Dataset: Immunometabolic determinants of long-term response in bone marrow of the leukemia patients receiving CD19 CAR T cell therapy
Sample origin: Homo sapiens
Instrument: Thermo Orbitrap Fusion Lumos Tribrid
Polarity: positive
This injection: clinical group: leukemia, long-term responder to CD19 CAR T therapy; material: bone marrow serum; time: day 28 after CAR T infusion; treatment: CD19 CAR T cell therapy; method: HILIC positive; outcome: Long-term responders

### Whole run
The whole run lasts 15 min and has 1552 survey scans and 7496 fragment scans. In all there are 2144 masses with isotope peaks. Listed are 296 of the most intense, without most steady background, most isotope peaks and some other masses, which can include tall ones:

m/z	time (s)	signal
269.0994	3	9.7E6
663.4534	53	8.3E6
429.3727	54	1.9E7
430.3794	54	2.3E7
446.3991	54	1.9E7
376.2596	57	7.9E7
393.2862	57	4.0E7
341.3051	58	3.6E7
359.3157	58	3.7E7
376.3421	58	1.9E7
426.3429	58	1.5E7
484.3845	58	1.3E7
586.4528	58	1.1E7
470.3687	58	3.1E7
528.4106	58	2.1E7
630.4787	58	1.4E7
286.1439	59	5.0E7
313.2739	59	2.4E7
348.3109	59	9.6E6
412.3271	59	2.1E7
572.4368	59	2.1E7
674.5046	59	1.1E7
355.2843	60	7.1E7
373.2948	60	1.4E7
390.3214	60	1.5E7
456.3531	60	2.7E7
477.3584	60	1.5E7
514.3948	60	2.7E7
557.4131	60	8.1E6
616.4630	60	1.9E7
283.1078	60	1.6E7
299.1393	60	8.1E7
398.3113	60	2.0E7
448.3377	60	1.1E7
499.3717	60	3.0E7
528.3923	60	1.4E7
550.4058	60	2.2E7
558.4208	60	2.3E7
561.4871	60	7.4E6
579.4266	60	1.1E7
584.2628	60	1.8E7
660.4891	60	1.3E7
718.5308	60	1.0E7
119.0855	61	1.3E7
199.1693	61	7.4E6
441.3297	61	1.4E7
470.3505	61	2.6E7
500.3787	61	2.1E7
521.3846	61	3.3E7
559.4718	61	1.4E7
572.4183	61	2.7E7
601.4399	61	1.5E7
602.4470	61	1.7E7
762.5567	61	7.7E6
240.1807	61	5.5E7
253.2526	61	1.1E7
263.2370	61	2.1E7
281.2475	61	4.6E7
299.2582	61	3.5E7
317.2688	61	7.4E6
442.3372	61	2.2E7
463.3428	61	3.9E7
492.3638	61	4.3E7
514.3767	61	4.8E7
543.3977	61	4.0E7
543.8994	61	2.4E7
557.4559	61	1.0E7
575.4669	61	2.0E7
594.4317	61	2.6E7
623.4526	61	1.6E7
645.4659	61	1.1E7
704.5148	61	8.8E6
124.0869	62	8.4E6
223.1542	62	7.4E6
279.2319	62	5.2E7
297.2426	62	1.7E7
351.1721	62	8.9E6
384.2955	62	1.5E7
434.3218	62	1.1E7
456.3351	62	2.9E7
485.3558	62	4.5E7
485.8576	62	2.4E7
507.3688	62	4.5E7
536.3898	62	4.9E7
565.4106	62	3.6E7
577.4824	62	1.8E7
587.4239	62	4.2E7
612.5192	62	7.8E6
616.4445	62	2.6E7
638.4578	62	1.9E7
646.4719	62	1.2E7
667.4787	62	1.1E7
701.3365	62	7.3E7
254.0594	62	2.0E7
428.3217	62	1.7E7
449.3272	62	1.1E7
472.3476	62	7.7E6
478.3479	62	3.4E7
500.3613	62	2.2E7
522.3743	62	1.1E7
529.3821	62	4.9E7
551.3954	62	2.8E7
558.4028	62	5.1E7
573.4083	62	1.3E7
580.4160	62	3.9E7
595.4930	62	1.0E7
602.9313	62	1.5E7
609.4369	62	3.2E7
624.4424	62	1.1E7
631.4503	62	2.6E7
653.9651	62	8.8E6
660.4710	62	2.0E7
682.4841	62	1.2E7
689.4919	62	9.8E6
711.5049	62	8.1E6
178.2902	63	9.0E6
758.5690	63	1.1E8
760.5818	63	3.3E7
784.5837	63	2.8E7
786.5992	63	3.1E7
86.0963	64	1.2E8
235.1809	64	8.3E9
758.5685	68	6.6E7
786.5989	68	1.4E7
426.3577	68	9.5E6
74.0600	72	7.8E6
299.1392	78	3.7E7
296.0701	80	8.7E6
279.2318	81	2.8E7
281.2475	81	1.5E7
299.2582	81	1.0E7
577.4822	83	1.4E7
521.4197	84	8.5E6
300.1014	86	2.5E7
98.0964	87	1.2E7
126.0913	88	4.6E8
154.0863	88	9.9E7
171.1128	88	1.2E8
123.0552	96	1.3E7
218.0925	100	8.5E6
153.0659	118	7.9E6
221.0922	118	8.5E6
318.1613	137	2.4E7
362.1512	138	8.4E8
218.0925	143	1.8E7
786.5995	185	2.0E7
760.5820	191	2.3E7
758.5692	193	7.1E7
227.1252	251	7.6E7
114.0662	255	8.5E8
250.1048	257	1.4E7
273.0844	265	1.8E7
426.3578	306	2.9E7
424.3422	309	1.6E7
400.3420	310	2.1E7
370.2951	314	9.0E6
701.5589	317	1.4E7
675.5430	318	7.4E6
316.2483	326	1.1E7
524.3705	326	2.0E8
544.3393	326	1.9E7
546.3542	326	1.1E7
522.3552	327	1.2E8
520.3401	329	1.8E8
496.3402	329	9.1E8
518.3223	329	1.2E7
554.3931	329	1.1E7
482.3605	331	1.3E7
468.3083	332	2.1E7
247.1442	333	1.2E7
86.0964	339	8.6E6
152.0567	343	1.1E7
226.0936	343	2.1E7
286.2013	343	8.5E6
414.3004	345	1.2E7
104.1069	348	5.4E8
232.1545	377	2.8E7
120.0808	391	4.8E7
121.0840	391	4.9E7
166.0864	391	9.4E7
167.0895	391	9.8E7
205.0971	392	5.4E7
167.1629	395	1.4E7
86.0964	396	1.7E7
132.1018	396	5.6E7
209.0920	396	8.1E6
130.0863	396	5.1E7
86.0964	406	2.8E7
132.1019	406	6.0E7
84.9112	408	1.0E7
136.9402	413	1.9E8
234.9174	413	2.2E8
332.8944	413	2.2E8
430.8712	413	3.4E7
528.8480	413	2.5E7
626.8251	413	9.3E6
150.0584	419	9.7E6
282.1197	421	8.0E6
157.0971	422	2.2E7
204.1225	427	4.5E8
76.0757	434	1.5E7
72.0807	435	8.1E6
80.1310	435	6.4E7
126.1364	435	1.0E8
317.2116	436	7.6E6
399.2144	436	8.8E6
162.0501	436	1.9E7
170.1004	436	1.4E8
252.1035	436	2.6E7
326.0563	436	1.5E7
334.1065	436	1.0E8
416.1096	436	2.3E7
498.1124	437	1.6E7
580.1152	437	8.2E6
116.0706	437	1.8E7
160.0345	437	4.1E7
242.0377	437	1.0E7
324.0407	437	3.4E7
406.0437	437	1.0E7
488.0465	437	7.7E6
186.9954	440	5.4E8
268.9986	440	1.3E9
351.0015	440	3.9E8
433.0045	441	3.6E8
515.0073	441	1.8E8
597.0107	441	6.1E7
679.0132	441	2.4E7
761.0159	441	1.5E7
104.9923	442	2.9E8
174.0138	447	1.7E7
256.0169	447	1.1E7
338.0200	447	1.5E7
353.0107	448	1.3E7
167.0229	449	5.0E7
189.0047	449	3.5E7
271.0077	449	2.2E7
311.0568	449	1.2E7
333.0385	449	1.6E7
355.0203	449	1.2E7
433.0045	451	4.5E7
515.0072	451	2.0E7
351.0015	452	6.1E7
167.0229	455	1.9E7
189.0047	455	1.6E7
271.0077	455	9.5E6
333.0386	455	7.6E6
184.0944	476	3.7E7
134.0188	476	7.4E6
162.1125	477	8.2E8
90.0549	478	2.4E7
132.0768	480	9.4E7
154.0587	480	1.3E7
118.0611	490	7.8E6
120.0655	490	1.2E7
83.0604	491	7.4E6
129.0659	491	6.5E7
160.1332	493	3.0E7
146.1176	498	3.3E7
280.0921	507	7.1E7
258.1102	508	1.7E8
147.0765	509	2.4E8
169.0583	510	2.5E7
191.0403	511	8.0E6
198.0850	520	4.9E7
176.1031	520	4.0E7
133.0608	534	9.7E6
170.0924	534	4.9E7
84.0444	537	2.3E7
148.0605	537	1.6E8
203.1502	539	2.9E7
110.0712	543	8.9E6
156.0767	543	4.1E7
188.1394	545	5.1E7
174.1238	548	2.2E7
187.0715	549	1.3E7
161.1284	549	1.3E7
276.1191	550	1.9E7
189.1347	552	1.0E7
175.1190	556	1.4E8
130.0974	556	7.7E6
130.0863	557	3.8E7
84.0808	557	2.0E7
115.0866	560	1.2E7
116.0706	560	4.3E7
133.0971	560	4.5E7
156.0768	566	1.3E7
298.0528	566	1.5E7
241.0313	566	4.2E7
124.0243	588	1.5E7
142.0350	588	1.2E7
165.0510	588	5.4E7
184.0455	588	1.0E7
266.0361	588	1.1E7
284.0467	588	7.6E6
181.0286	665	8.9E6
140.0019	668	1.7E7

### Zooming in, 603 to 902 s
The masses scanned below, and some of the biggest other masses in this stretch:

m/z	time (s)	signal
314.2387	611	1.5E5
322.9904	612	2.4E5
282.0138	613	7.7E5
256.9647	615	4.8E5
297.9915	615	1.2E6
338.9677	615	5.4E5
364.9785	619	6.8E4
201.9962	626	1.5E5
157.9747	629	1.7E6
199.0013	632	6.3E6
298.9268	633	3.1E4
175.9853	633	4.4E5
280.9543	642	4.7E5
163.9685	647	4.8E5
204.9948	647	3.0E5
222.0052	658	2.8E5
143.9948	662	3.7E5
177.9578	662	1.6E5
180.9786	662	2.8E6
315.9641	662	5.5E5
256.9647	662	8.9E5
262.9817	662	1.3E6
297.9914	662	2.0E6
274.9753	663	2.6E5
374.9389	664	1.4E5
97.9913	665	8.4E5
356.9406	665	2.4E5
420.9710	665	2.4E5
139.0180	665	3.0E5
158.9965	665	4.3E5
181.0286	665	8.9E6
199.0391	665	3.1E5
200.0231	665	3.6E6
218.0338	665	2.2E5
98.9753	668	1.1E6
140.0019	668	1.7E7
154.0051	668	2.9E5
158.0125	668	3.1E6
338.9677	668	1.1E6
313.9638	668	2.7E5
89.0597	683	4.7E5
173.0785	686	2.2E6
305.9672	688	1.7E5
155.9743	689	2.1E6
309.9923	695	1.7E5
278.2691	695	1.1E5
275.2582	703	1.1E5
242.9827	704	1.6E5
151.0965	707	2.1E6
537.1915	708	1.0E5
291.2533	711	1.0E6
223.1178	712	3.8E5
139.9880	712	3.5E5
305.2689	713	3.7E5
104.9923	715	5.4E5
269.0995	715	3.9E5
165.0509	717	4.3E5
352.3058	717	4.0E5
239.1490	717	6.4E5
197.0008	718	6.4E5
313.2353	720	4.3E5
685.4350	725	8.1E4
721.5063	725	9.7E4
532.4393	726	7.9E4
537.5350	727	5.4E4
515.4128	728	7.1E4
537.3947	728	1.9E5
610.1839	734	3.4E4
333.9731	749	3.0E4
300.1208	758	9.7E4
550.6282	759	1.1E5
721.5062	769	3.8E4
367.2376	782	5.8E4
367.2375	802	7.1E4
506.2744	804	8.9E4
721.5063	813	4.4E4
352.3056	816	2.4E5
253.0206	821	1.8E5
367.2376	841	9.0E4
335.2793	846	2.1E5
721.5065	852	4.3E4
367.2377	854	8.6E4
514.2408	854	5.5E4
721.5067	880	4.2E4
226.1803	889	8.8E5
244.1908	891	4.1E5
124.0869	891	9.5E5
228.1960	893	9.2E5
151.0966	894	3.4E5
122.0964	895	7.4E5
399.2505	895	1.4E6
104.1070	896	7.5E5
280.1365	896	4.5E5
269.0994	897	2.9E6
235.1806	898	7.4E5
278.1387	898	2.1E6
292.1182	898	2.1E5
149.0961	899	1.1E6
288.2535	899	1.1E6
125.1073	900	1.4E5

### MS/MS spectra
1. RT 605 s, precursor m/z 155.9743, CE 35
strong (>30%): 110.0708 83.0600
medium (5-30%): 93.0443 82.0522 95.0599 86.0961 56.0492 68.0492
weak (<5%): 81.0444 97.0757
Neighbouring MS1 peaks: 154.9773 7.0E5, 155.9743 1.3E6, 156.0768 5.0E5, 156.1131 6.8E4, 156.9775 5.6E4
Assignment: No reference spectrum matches. Formula: undetermined.

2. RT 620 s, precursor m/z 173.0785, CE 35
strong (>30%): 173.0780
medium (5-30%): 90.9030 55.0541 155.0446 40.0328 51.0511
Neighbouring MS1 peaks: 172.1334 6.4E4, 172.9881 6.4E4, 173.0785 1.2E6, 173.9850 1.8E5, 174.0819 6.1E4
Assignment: Ion formula C6H14NaO4+; adduct and structure open. Another ion of the same compound would help confirm this.

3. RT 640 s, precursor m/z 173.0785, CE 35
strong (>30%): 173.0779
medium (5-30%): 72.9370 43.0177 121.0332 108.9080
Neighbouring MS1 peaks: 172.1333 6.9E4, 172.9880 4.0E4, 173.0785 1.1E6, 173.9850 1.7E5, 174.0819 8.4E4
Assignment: Ion formula probably C6H14NaO4+. A better scan would help confirm this.

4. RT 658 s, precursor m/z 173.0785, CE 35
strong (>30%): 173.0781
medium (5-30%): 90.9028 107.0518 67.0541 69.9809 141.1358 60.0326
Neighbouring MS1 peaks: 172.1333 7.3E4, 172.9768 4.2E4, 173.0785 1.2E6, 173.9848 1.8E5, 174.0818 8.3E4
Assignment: Ion formula probably C6H14NaO4+. A better scan would help confirm this.

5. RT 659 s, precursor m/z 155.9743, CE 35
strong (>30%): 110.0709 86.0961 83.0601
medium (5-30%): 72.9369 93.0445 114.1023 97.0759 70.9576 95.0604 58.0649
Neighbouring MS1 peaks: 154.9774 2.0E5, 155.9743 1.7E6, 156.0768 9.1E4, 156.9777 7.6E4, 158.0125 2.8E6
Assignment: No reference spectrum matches. Formula: undetermined.

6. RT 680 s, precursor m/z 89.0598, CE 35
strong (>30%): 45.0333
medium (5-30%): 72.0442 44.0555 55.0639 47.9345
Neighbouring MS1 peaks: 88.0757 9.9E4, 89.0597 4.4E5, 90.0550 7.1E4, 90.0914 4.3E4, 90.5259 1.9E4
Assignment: Ion formula C4H9O2+; adduct and structure open. Possibly formed in the source. Estimated probability 0.99.
Peak formulas, by exact mass: 45.0333 C2H5O+ loss of C2H4O

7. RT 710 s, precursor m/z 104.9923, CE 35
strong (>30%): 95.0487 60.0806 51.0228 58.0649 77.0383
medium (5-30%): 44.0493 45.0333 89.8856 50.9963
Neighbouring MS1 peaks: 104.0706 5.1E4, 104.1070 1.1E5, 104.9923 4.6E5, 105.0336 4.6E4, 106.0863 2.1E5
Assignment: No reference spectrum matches. Formula: undetermined.

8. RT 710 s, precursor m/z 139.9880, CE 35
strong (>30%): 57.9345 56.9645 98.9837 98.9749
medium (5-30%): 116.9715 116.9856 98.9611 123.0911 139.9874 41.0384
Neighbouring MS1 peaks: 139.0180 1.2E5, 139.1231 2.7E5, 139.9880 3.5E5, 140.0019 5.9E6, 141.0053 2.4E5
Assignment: Likely inorganic or metal-containing ion. Estimated probability 0.80. The spectrum may be mixed.

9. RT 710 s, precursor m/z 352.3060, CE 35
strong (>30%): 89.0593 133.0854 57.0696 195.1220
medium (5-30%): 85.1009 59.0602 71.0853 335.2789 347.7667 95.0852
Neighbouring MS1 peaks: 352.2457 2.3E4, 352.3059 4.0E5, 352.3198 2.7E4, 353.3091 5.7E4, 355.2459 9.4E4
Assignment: [M+NH4]+ of C18H38O5; a weak lead is 2-[2-[2-(2-decoxyethoxy)ethoxy]ethoxy]ethanol, CCCCCCCCCCOCCOCCOCCOCCO or something close to it. Estimated probability 0.56. Likely class: Organooxygen compounds.
Peak formulas, by exact mass: 57.0696 C4H9+ | 71.0853 C5H11+ | 85.1009 C6H13+ | 95.0852 C7H11+ | 195.1220 C8H19O5+ loss of C10H23N | 335.2789 C18H39O5+ loss of NH3

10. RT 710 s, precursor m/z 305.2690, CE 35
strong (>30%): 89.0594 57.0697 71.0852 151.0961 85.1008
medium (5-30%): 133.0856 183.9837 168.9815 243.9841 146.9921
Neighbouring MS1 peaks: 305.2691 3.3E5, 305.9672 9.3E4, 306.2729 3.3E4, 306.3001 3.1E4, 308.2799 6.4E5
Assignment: [M+H]+ of C17H36O4; a weak lead is 2-[2-(2-undecoxyethoxy)ethoxy]ethanol, CCCCCCCCCCCOCCOCCOCCO or something close to it. Estimated probability 0.52. Likely class: Organooxygen compounds.
Peak formulas, by exact mass: 57.0697 C4H9+ | 71.0852 C5H11+ | 85.1008 C6H13+ | 151.0961 C6H15O4+ loss of C11H22
Candidates for C17H36O4 [M+H]+, with the chance of each: 2-[2-(2-undecoxyethoxy)ethoxy]ethanol, CCCCCCCCCCCOCCOCCOCCO, p=0.40 | 2-[2-[2-(2-methyldecoxy)ethoxy]ethoxy]ethanol, CCCCCCCCC(C)COCCOCCOCCO, p=0.04 | none of these, p=0.56

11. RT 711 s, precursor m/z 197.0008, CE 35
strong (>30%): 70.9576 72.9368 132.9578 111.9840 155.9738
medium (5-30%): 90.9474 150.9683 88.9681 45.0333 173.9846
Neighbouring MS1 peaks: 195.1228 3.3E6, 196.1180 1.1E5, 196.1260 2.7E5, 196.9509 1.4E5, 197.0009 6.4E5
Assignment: Likely inorganic or metal-containing ion. Estimated probability 0.80.

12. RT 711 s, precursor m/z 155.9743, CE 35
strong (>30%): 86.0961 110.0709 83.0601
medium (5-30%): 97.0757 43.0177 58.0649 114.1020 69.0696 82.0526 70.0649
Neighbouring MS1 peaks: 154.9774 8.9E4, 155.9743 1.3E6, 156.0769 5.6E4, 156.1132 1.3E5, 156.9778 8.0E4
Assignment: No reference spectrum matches. Formula: undetermined.

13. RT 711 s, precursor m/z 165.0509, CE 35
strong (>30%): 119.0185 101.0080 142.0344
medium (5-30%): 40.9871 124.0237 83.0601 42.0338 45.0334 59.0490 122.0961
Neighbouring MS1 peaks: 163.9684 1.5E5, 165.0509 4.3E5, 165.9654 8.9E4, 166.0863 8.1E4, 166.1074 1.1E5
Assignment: Reads as magnesium adduct ion (MgC6H9N2O2+). Estimated probability 0.65.

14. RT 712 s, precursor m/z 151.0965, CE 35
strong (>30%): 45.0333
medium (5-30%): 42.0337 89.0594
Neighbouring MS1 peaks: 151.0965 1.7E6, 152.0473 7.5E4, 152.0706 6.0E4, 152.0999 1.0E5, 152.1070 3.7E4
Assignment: [M+H]+ of C6H14O4, probably Triethylene glycol, OCCOCCOCCO. Estimated probability 0.77. Likely class: Organooxygen compounds.
Peak formulas, by exact mass: 45.0333 C2H5O+ loss of C4H10O3 | 89.0594 C4H9O2+ from *CCOCCO
Candidates for C6H14O4 [M+H]+, with the chance of each: Triethylene glycol, OCCOCCOCCO, p=0.77 | none of these, p=0.23

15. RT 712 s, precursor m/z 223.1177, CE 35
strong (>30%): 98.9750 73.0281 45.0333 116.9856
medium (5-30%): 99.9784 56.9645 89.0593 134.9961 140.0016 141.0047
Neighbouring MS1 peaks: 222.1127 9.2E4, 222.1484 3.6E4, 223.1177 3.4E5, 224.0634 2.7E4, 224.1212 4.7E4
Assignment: Ion formula probably C9H19O6+. Much of the strong signal is not assigned to this ion.

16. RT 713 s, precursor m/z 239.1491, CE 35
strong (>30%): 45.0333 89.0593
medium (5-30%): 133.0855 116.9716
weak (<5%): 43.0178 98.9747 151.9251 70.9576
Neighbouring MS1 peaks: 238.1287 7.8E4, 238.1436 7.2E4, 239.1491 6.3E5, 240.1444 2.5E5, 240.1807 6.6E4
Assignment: [M+H]+ of C10H22O6; probably pentaethylene glycol, OCCOCCOCCOCCOCCO or a near isomer. Estimated probability 0.80. Likely class: Organooxygen compounds.
Peak formulas, by exact mass: 45.0333 C2H5O+ loss of C8H18O5 | 89.0593 C4H9O2+ loss of C6H14O4 | 133.0855 C6H13O3+ loss of C4H10O3
Candidates for C10H22O6 [M+H]+, with the chance of each: pentaethylene glycol, OCCOCCOCCOCCOCCO, p=0.49 | none of these, p=0.51

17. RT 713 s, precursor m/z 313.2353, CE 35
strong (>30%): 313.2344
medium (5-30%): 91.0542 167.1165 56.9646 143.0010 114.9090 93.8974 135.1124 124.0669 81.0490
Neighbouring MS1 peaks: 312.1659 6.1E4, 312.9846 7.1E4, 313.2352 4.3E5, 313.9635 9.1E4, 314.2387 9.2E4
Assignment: Ion formula C16H34NaO4+; adduct and structure open. Another ion of the same compound would help confirm this.

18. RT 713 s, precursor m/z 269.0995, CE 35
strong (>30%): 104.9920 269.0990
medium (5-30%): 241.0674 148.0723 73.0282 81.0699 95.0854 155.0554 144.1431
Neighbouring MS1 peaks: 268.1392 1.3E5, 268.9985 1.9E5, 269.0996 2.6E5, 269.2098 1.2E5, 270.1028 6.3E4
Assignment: Ion formula C17H17OS+; adduct and structure open. A better scan would help confirm this. Much of the strong signal is not assigned to this ion. The spectrum may be mixed.

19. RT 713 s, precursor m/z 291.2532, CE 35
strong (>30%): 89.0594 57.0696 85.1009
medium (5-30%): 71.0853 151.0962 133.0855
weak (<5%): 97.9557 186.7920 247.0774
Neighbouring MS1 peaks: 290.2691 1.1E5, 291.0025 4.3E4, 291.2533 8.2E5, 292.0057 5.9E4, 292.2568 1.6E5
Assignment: [M+H]+ of C16H34O4; probably 2-[2-(2-decoxyethoxy)ethoxy]ethanol, CCCCCCCCCCOCCOCCOCCO or a near isomer. Estimated probability 0.73. Likely class: Organooxygen compounds.
Peak formulas, by exact mass: 57.0696 C4H9+ | 71.0853 C5H11+ | 85.1009 C6H13+ | 151.0962 C6H15O4+ loss of C10H20

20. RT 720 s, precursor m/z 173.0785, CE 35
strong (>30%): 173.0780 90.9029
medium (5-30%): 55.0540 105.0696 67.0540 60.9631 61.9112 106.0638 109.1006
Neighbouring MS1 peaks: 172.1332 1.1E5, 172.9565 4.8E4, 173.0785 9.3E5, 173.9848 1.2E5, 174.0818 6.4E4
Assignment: Ion formula probably C6H14NaO4+. A better scan would help confirm this.

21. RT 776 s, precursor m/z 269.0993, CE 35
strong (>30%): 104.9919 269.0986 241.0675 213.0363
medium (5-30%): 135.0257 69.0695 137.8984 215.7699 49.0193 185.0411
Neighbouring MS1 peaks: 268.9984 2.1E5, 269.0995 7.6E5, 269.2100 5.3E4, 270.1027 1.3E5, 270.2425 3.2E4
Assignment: Ion formula C17H17OS+; adduct and structure open. Estimated probability 0.94. Likely class: Benzothiophenes. A better scan would help confirm this.
Peak formulas, by exact mass: 69.0695 C5H9+ | 135.0257 C8H7S+ loss of C9H10O | 185.0411 C12H9S+ loss of C5H8O | 213.0363 C13H9OS+ loss of C4H8 | 241.0675 C15H13OS+ loss of C2H4 | 269.0986 C17H17OS+ (precursor)

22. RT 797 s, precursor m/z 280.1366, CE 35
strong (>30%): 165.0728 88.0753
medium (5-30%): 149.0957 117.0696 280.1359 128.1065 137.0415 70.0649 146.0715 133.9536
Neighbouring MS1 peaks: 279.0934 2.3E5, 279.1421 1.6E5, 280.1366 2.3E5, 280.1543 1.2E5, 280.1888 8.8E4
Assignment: Level 3: C15H21NO2S | [M+H]+ | 2-Methyl-4'-(methylthio)-2-morpholinopropiophenone or isomer | CSc1ccc(C(=O)C(C)(C)N2CCOCC2)cc1.
Peak formulas, by exact mass: 70.0649 C4H8N+ | 88.0753 C4H10NO+ loss of C11H12OS | 117.0696 C9H9+ loss of C6H13NO2S | 128.1065 C7H14NO+ loss of C8H8OS | 137.0415 C8H9S+ loss of C7H13NO2 | 146.0715 C10H10O+• | 165.0728 C10H13S+ loss of C5H9NO2 | 280.1359 C15H22NO2S+ (precursor)

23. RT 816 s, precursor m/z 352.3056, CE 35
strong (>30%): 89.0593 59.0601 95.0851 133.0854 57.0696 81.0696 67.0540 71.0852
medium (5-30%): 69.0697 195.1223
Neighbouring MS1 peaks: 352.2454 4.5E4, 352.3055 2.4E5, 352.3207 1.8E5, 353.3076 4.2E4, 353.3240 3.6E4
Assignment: Ion formula C18H42NO5+; adduct and structure open. Estimated probability 0.96. Likely class: Organooxygen compounds.
Peak formulas, by exact mass: 57.0696 C4H9+ | 67.0540 C5H7+ | 69.0697 C5H9+ | 71.0852 C5H11+ | 81.0696 C6H9+ | 95.0851 C7H11+ | 195.1223 C8H19O5+ loss of C10H23N

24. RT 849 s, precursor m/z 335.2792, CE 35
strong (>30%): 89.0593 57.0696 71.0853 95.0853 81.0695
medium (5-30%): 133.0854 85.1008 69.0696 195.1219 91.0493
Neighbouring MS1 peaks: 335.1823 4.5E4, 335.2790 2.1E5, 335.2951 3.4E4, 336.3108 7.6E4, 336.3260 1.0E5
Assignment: Ion C18H39O5+, likely [M+H]+ of C18H38O5; structure open. Estimated probability 0.94. Likely class: Organooxygen compounds.
Peak formulas, by exact mass: 57.0696 C4H9+ | 69.0696 C5H9+ | 71.0853 C5H11+ | 81.0695 C6H9+ | 85.1008 C6H13+ | 95.0853 C7H11+ | 195.1219 C8H19O5+ loss of C10H20
Candidates for C18H38O5 [M+H]+, with the chance of each: 2-[2-[2-(2-decoxyethoxy)ethoxy]ethoxy]ethanol, CCCCCCCCCCOCCOCCOCCOCCO, p=0.23 | none of these, p=0.77

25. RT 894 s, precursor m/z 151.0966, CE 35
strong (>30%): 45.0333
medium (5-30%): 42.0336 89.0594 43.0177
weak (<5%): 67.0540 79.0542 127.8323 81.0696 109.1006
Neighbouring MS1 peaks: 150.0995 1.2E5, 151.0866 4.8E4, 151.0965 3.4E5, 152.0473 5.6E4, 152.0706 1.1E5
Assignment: Ion formula C6H15O4+; adduct and structure open. Estimated probability 1.00. Likely class: Organooxygen compounds.
Peak formulas, by exact mass: 43.0177 C2H3O+ | 45.0333 C2H5O+ loss of C4H10O3 | 89.0594 C4H9O2+ loss of C2H6O2

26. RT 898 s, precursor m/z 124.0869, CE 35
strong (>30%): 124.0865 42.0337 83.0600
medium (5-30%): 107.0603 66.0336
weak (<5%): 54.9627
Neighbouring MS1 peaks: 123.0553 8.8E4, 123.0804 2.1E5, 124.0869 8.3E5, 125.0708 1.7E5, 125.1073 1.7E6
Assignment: Ion formula C6H10N3+; adduct and structure open. Estimated probability 0.98.
Peak formulas, by exact mass: 42.0337 C2H4N+ loss of C4H6N2 | 66.0336 C4H4N+ loss of C2H6N2 | 83.0600 C4H7N2+ loss of C2H3N | 107.0603 C6H7N2+ loss of NH3 | 124.0865 C6H10N3+ (precursor)

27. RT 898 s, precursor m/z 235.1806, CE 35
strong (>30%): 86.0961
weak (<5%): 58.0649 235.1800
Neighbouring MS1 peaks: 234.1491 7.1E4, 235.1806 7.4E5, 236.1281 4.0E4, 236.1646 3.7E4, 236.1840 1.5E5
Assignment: Ion C14H23N2O+, likely [M+H]+ of C14H22N2O; structure open. Estimated probability 0.99.
Peak formulas, by exact mass: 86.0961 C5H12N+ loss of C9H11NO | 235.1800 C14H23N2O+ (precursor)

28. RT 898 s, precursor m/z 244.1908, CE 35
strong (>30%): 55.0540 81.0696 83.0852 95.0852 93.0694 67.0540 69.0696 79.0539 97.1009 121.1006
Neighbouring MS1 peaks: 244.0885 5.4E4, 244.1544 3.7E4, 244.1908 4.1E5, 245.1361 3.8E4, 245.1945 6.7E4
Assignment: Ion formula C13H26NO3+; adduct and structure open. Estimated probability 1.00.
Peak formulas, by exact mass: 55.0540 C4H7+ loss of C9H19NO3 | 67.0540 C5H7+ loss of C8H19NO3 | 69.0696 C5H9+ loss of C8H17NO3 | 79.0539 C6H7+ | 81.0696 C6H9+ loss of C7H17NO3 | 83.0852 C6H11+ loss of C7H15NO3 | 93.0694 C7H9+ | 95.0852 C7H11+ loss of C6H15NO3 | 97.1009 C7H13+ loss of C6H13NO3 | 121.1006 C9H13+

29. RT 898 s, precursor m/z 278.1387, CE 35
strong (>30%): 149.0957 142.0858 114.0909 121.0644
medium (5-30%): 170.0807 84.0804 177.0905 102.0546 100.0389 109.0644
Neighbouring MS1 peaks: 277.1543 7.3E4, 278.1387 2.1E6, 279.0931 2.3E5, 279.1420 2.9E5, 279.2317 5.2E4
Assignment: Ion C15H20NO4+, likely [M+H]+ of C15H19NO4; structure open. Estimated probability 0.97. Likely class: Carboxylic acids and derivatives.
Peak formulas, by exact mass: 84.0804 C5H10N+ loss of C10H10O4 | 100.0389 C4H6NO2+ loss of C11H14O2 | 102.0546 C4H8NO2+ loss of C11H12O2 | 109.0644 C7H9O+ loss of C8H11NO3 | 114.0909 C6H12NO+ loss of C9H8O3 | 121.0644 C8H9O+ loss of C7H11NO3 | 142.0858 C7H12NO2+ loss of C8H8O2 | 149.0957 C10H13O+ loss of C5H7NO3 | 170.0807 C8H12NO3+ loss of C7H8O | 177.0905 C11H13O2+ loss of C4H7NO2

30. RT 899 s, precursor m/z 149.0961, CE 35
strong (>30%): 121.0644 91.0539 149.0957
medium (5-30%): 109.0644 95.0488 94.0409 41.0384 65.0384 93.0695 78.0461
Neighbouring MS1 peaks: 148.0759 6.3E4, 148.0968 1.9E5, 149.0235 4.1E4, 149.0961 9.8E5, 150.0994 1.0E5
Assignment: Ion formula C10H13O+; adduct and structure open. Estimated probability 1.00.
Peak formulas, by exact mass: 41.0384 C3H5+ loss of C7H8O | 65.0384 C5H5+ loss of C5H8O | 91.0539 C7H7+ loss of C3H6O | 93.0695 C7H9+ loss of C3H4O | 94.0409 C6H6O+• | 95.0488 C6H7O+ loss of C4H6 | 109.0644 C7H9O+ loss of C3H4 | 121.0644 C8H9O+ loss of C2H4 | 149.0957 C10H13O+ (precursor)

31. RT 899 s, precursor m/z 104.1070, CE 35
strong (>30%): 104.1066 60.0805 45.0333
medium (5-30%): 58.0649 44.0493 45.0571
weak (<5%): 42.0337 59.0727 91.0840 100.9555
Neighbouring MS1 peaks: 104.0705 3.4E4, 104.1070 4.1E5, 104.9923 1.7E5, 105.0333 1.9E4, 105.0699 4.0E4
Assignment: [M]+, C5H14NO, C(CO)[N+](C)(C)C, Choline [level 2]. Class: Organonitrogen compounds.
Peak formulas, by exact mass: 42.0337 C2H4N+ | 44.0493 C2H6N+ loss of C3H8O | 45.0333 C2H5O+ loss of C3H9N | 58.0649 C3H8N+ dimethyliminium | 60.0805 C3H10N+ protonated trimethylamine | 104.1066 C5H14NO+ (precursor)

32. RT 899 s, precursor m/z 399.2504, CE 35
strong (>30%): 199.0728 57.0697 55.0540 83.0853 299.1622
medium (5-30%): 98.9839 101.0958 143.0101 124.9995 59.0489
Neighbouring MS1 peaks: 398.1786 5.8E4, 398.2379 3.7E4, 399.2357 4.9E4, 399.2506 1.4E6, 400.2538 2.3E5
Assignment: [M+H]+ of C18H39O7P: Tri(butoxyethyl)phosphate, CCCCOCCOP(=O)(OCCOCCCC)OCCOCCCC, or an isomer much like it. Estimated probability 0.96. Likely class: Organic phosphoric acids and derivatives.
Peak formulas, by exact mass: 55.0540 C4H7+ | 57.0697 C4H9+ | 59.0489 C3H7O+ | 83.0853 C6H11+ | 98.9839 H4O4P+ | 101.0958 C6H13O+ | 124.9995 C2H6O4P+ | 143.0101 C2H8O5P+ | 199.0728 C6H16O5P+
Candidates for C18H39O7P [M+H]+, with the chance of each: Tri(butoxyethyl)phosphate, CCCCOCCOP(=O)(OCCOCCCC)OCCOCCCC, p=0.48 | none of these, p=0.52

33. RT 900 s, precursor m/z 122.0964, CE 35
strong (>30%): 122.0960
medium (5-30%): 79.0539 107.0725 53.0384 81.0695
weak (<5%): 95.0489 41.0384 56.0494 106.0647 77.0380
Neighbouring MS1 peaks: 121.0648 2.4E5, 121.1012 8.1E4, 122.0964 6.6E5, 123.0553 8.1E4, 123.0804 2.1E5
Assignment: Ion C8H12N+, likely [M+H]+ of C8H11N; structure open. Estimated probability 0.96. Likely class: Pyridines and derivatives.
Peak formulas, by exact mass: 41.0384 C3H5+ loss of C5H7N | 53.0384 C4H5+ loss of C4H7N | 56.0494 C3H6N+ loss of C5H6 | 77.0380 C6H5+ loss of C2H7N | 79.0539 C6H7+ loss of C2H5N | 81.0695 C6H9+ loss of C2H3N | 106.0647 C7H8N+ loss of CH4 | 107.0725 C7H9N+• | 122.0960 C8H12N+ (precursor)
Candidates for C8H11N [M+H]+, with the chance of each: 2,4,6-Trimethylpyridine, Cc1cc(C)nc(C)c1, p=0.48 | 2,3,6-trimethylpyridine, Cc1ccc(C)c(C)n1, p=0.06 | none of these, p=0.46

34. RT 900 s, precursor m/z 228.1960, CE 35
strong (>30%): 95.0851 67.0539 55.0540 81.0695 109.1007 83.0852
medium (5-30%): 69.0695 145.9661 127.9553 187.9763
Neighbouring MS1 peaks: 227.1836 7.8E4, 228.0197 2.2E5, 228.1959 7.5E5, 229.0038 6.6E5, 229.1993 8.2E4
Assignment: Ion formula C13H26NO2+; adduct and structure open. Estimated probability 1.00.
Peak formulas, by exact mass: 55.0540 C4H7+ loss of C9H19NO2 | 67.0539 C5H7+ loss of C8H19NO2 | 69.0695 C5H9+ loss of C8H17NO2 | 81.0695 C6H9+ loss of C7H17NO2 | 83.0852 C6H11+ loss of C7H15NO2 | 95.0851 C7H11+ loss of C6H15NO2 | 109.1007 C8H13+ loss of C5H13NO2

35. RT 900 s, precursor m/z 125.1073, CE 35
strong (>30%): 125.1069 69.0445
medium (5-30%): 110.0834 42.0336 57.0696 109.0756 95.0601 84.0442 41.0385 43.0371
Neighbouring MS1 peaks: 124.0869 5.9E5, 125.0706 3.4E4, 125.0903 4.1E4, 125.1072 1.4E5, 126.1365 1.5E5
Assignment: Ion formula C7H13N2+; adduct and structure open. Estimated probability 1.00. Likely class: Azoles.
Peak formulas, by exact mass: 41.0385 C3H5+ loss of C4H8N2 | 42.0336 C2H4N+ loss of C5H9N | 57.0696 C4H9+ loss of C3H4N2 | 69.0445 C3H5N2+ loss of C4H8 | 95.0601 C5H7N2+ loss of C2H6 | 109.0756 C6H9N2+ loss of CH4 | 125.1069 C7H13N2+ (precursor)

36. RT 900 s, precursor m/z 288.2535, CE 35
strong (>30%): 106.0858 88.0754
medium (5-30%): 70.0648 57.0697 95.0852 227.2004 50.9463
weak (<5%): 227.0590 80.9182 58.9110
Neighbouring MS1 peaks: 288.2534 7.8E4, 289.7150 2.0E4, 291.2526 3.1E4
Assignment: Neutral formula C16H33NO3 ([M+H]+); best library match Lauryl diethanolamide, SMILES C(O)CN(CCO)C(=O)CCCCCCCCCCC. Branching and double-bond position are not determined by this spectrum. Belongs to Lipids and lipid-like molecules / Fatty Acyls.
Peak formulas, by exact mass: 57.0697 C4H9+ | 70.0648 C4H8N+ | 88.0754 C4H10NO+ | 95.0852 C7H11+ | 106.0858 C4H12NO2+ loss of C12H22O | 227.2004 C14H27O2+ loss of C2H7NO

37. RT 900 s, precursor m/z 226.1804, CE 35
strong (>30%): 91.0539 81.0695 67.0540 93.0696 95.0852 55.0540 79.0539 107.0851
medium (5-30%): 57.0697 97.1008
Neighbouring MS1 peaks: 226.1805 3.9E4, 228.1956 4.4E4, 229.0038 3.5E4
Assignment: Ion formula C13H24NO2+; adduct and structure open. Estimated probability 1.00.
Peak formulas, by exact mass: 55.0540 C4H7+ loss of C9H17NO2 | 57.0697 C4H9+ loss of C9H15NO2 | 67.0540 C5H7+ loss of C8H17NO2 | 79.0539 C6H7+ loss of C7H17NO2 | 81.0695 C6H9+ loss of C7H15NO2 | 91.0539 C7H7+ | 93.0696 C7H9+ loss of C6H15NO2 | 95.0852 C7H11+ loss of C6H13NO2 | 97.1008 C7H13+ loss of C6H11NO2 | 107.0851 C8H11+ loss of C5H13NO2

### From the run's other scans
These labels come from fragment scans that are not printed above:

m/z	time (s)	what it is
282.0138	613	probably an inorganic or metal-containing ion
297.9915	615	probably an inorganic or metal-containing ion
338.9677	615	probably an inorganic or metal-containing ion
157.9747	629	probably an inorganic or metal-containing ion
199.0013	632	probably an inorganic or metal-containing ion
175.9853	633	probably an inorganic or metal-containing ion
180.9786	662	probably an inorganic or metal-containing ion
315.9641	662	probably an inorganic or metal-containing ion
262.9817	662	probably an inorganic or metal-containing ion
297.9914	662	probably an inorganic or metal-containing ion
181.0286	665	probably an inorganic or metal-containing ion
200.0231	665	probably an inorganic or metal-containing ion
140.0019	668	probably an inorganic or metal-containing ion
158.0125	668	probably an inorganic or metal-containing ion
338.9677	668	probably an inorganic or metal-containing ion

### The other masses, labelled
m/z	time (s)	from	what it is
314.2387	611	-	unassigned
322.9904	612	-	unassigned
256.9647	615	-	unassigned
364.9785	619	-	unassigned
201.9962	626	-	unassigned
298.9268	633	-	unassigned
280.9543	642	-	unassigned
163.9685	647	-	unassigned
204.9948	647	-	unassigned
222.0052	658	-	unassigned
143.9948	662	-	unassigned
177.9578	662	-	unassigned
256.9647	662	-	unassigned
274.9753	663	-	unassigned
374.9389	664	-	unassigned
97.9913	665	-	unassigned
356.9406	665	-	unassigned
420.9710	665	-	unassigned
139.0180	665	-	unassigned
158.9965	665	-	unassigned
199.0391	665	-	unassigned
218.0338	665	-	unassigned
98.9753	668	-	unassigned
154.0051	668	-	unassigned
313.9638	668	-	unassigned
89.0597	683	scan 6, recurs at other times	C4H9O2+ (perhaps background, or a peak's tail)
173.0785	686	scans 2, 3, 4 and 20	probably C6H14NaO4+
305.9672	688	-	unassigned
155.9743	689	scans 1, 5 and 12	unassigned
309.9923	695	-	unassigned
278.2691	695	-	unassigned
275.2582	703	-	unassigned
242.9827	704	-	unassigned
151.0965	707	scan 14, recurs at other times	likely Triethylene glycol, C6H14O4 [M+H]+, usually a lab contaminant (perhaps background, or a peak's tail)
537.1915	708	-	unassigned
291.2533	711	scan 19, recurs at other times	likely 2-[2-(2-decoxyethoxy)ethoxy]ethanol or an isomer, C16H34O4 [M+H]+, usually a lab contaminant (perhaps background, or a peak's tail)
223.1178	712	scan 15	tentatively C9H19O6+ (the spectrum may be mixed)
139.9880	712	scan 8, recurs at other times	probably an inorganic or metal-containing ion (perhaps background, or a peak's tail)
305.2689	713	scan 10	tentatively 2-[2-(2-undecoxyethoxy)ethoxy]ethanol or an isomer, C17H36O4 [M+H]+, usually a lab contaminant
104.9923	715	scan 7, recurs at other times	unassigned (perhaps background, or a peak's tail)
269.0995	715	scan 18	probably C17H17OS+ (the spectrum may be mixed)
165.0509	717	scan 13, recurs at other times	probably a magnesium adduct ion (perhaps background, or a peak's tail)
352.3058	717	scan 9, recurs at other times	tentatively 2-[2-[2-(2-decoxyethoxy)ethoxy]ethoxy]ethanol or an isomer, C18H38O5 [M+NH4]+, usually a lab contaminant (perhaps background, or a peak's tail)
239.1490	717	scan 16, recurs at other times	likely pentaethylene glycol or an isomer, C10H22O6 [M+H]+, usually a lab contaminant (perhaps background, or a peak's tail)
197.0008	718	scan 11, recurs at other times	probably an inorganic or metal-containing ion (perhaps background, or a peak's tail)
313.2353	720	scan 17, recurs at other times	probably C16H34NaO4+ (perhaps background, or a peak's tail)
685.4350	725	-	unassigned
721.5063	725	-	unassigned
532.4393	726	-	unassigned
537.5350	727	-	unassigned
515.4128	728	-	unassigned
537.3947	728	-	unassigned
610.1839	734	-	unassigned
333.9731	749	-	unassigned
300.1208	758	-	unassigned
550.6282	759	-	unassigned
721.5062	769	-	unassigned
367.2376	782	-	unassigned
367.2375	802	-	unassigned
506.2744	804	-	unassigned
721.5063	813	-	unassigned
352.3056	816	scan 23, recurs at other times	C18H42NO5+ (perhaps background, or a peak's tail)
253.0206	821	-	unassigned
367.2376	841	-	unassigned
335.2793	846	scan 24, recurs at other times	probably C18H38O5 [M+H]+ (perhaps background, or a peak's tail)
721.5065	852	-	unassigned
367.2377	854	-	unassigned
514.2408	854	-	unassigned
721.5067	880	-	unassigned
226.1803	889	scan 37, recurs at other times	C13H24NO2+ (perhaps background, or a peak's tail)
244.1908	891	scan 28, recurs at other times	C13H26NO3+ (perhaps background, or a peak's tail)
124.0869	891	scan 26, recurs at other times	C6H10N3+ (perhaps background, or a peak's tail)
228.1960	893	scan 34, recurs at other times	C13H26NO2+ (perhaps background, or a peak's tail)
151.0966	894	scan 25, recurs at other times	C6H15O4+ (perhaps background, or a peak's tail)
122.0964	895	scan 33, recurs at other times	probably C8H11N [M+H]+ (perhaps background, or a peak's tail)
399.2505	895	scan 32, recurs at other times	Tri(butoxyethyl)phosphate or an isomer, C18H39O7P [M+H]+, usually a lab contaminant (perhaps background, or a peak's tail)
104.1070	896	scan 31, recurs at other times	putatively Choline, C5H14NO [M]+ (perhaps background, or a peak's tail)
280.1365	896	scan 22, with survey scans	probably an isotope peak of 278.1387, and not the ion that its scan alone suggests
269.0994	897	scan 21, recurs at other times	probably C17H17OS+ (perhaps background, or a peak's tail)
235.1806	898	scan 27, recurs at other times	probably C14H22N2O [M+H]+ (perhaps background, or a peak's tail)
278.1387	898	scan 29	probably C15H19NO4 [M+H]+
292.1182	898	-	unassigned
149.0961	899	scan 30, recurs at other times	C10H13O+ (perhaps background, or a peak's tail)
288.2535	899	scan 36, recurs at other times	putatively Lauryl diethanolamide or an isomer, C16H33NO3 [M+H]+, usually a lab contaminant (perhaps background, or a peak's tail)
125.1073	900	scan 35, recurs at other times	C7H13N2+ (perhaps background, or a peak's tail)